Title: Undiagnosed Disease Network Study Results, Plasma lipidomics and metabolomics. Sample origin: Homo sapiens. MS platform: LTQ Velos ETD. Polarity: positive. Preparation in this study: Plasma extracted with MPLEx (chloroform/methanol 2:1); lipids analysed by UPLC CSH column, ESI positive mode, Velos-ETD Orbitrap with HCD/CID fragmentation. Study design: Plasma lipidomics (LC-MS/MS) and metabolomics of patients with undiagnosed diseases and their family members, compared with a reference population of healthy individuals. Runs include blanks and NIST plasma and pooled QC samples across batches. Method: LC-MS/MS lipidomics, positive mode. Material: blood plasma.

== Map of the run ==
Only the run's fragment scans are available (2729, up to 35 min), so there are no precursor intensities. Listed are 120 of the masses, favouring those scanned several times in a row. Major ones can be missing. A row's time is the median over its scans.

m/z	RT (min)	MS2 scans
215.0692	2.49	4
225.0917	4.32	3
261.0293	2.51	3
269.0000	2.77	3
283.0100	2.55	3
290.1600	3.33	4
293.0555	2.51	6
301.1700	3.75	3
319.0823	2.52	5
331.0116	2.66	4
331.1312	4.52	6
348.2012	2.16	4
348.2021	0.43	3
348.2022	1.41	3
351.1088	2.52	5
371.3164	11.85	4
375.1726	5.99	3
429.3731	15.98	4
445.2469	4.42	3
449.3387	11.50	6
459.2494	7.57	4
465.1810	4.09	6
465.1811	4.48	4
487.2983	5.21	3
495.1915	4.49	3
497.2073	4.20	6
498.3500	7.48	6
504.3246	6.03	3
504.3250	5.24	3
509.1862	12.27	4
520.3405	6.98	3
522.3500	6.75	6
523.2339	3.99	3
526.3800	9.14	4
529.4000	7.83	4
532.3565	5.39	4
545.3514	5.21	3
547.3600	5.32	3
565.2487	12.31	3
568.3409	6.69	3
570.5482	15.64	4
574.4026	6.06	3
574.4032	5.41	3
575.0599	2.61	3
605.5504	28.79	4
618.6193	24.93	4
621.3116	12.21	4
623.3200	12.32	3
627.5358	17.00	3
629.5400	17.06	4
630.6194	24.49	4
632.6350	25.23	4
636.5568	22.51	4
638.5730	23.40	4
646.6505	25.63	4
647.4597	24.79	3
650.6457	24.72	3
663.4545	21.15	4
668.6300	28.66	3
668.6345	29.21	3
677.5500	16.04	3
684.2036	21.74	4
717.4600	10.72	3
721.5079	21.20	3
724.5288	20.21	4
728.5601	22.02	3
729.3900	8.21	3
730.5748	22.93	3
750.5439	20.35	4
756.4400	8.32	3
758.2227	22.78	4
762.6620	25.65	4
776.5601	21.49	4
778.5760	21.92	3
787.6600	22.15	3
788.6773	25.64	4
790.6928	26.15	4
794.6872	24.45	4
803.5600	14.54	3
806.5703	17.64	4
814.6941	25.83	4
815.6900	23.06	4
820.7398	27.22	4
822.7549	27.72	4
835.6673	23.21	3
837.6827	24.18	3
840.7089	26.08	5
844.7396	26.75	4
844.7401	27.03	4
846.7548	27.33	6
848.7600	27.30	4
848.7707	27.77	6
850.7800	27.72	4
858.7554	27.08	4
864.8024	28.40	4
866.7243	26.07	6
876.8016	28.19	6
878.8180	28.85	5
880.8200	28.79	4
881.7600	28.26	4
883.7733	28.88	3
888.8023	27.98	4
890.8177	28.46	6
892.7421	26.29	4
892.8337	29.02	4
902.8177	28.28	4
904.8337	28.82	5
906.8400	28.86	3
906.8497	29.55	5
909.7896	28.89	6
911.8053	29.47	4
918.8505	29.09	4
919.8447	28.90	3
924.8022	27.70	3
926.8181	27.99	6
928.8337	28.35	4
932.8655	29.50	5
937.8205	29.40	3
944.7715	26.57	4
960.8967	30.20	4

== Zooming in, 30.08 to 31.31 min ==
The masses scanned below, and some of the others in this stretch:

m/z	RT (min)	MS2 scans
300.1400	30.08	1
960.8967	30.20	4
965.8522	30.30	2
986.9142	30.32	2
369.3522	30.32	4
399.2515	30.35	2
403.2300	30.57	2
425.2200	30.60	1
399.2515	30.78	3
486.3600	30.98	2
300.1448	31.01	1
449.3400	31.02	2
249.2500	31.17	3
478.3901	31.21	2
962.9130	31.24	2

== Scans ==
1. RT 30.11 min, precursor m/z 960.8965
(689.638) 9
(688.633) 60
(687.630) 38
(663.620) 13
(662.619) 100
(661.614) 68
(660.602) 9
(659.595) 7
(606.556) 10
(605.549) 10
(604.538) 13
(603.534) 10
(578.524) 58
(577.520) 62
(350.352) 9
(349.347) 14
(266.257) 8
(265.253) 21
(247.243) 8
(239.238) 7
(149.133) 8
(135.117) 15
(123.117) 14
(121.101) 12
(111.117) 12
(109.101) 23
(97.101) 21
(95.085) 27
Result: triacylglycerol; TG 58:2; C61H114O6; [M+NH4]+.

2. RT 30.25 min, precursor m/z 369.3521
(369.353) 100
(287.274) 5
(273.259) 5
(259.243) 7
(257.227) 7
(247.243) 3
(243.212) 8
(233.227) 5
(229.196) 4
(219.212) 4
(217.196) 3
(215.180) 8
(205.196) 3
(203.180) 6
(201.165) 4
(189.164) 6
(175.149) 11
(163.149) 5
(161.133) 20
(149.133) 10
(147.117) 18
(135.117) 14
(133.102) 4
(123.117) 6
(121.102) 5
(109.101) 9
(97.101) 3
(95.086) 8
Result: Peaks explained: 161.133 C12H17+, 147.117 C11H15+, 135.117 C10H15+. The ion is C27H45+. Likely class: Steroids and steroid derivatives.

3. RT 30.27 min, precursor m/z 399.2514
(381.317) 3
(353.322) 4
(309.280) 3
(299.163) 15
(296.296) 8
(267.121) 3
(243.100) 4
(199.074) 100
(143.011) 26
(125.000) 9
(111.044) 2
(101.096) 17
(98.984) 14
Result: Fragments: 299.163 C12H28O6P+, 199.074 C6H16O5P+, 143.011 C2H8O5P+, 125.000 C2H6O4P+, 101.096 C6H13O+, 98.984 H4O4P+. C18H39O7P, seen as [M+H]+; assigned to Tri(butoxyethyl)phosphate, CCCCOCCOP(=O)(OCCOCCCC)OCCOCCCC. Likely class: Organic phosphoric acids and derivatives.
Candidates for C18H39O7P [M+H]+, with the chance of each: Tri(butoxyethyl)phosphate, CCCCOCCOP(=O)(OCCOCCCC)OCCOCCCC, p=91% | something else, p=9%

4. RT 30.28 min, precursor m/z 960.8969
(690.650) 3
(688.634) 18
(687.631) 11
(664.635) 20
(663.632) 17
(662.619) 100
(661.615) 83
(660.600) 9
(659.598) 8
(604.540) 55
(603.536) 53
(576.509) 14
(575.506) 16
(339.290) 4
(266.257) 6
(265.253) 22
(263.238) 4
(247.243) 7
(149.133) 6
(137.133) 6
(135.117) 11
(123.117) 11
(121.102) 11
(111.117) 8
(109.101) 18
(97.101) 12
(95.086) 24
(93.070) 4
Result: Assigned product ions: 661.615 C43H81O4+, 603.536 C39H71O4+, 95.086 C7H11+. [M+NH4]+ of TG 58:2, C61H114O6 (rule-based lipid annotation).

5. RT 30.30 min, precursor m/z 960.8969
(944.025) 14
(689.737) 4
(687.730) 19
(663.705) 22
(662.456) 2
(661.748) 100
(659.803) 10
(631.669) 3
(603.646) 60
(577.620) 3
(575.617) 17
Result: Fragments: 663.705 C45H91O2+, 603.646 C42H83O+. The ion is C61H118NO6+. Likely class: Glycerolipids.

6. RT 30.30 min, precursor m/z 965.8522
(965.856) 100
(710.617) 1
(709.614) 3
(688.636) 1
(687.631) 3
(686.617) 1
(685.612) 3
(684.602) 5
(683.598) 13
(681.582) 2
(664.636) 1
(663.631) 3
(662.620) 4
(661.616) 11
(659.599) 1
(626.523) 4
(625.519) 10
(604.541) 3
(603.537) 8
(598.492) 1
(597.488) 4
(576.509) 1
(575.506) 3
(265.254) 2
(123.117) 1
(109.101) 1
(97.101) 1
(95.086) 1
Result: Peaks explained: 661.616 C43H81O4+, 625.519 C39H70NaO4+, 603.537 C39H71O4+. Ion formula probably C61H114NaO6+.

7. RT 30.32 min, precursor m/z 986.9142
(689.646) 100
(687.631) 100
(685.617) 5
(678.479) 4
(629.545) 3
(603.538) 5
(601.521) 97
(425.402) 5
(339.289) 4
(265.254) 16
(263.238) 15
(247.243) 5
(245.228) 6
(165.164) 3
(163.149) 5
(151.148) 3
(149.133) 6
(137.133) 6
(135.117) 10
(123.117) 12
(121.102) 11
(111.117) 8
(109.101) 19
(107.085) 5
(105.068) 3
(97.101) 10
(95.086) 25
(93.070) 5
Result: triacylglycerol; TG 60:3; C63H116O6; [M+NH4]+.

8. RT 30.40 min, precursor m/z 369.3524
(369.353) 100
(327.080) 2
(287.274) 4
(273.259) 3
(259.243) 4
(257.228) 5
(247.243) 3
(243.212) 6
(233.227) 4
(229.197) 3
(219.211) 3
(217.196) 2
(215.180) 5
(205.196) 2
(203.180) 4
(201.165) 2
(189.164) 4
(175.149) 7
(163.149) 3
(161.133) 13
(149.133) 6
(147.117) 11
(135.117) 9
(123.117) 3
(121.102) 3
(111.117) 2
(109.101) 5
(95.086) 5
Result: Assigned ions: 161.133 C12H17+, 147.117 C11H15+, 135.117 C10H15+. The ion is C27H45+. Likely class: Steroids and steroid derivatives.

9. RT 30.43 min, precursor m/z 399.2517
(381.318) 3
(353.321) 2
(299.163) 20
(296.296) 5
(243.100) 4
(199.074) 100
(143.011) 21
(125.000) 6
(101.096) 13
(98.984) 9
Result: Level 3: C18H39O7P | [M+H]+ | Tri(butoxyethyl)phosphate or isomer | CCCCOCCOP(=O)(OCCOCCCC)OCCOCCCC. (Organic phosphoric acids and derivatives)

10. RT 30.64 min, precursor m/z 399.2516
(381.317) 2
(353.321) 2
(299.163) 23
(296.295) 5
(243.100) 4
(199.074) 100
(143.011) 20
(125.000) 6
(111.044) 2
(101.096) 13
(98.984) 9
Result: Assigned ions: 299.163 C12H28O6P+, 199.074 C6H16O5P+, 143.011 C2H8O5P+, 125.000 C2H6O4P+, 101.096 C6H13O+, 98.984 H4O4P+. Level 3: C18H39O7P | [M+H]+ | Tri(butoxyethyl)phosphate or isomer | CCCCOCCOP(=O)(OCCOCCCC)OCCOCCCC. Belongs to Organic acids and derivatives / Organic phosphoric acids and derivatives.

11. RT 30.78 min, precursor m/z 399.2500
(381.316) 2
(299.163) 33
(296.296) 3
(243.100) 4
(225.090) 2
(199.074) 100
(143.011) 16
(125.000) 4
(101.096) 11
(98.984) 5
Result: Assigned product ions: 299.163 C12H28O6P+, 199.074 C6H16O5P+, 143.011 C2H8O5P+, 101.096 C6H13O+. Tri(butoxyethyl)phosphate, C18H39O7P, [M+H]+, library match (level 2). SMILES CCCCOCCOP(=O)(OCCOCCCC)OCCOCCCC. Class: Organic phosphoric acids and derivatives.

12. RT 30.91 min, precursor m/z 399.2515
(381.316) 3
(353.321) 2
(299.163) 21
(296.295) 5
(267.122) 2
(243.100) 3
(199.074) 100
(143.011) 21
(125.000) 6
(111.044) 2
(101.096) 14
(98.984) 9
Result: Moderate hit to Tri(butoxyethyl)phosphate, CCCCOCCOP(=O)(OCCOCCCC)OCCOCCCC; C18H39O7P as [M+H]+. The formula is firmer than the structure. Compound class: Organic phosphoric acids and derivatives.

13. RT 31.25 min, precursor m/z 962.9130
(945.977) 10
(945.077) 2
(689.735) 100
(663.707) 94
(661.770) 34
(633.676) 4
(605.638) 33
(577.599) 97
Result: Ion formula probably C61H120NO6+. A better scan would help confirm this.

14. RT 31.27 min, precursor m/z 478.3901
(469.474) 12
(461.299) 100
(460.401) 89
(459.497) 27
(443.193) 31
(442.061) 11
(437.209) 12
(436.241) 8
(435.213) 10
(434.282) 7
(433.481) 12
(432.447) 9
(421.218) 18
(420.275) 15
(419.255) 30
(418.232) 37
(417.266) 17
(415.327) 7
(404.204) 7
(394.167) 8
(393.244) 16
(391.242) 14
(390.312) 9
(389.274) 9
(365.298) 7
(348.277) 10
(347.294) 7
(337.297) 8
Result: Ion formula probably C29H52NO4+. A better scan would help confirm this. Some main peaks are unassigned, so the spectrum may be mixed.

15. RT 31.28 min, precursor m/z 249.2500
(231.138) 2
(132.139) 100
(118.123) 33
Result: No confident match or formula.

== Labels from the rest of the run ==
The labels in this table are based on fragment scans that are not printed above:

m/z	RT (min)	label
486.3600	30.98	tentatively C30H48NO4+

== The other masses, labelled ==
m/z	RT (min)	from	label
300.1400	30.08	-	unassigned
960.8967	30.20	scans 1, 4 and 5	TG 58:2, C61H114O6 [M+NH4]+
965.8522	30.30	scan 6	tentatively C61H114NaO6+
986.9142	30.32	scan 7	TG 60:3, C63H116O6 [M+NH4]+
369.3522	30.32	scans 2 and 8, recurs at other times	C27H45+ (perhaps background, or a peak's tail)
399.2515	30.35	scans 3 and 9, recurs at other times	Tri(butoxyethyl)phosphate, C18H39O7P [M+H]+, usually a lab contaminant (perhaps background, or a peak's tail)
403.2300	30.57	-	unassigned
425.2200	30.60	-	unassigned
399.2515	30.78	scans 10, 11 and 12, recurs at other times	putatively Tri(butoxyethyl)phosphate, C18H39O7P [M+H]+, usually a lab contaminant (perhaps background, or a peak's tail)
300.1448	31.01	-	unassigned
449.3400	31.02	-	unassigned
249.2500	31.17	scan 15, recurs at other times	unassigned (perhaps background, or a peak's tail)
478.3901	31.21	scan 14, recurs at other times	tentatively C29H52NO4+ (the spectrum may be mixed) (perhaps background, or a peak's tail)
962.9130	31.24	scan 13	tentatively C61H120NO6+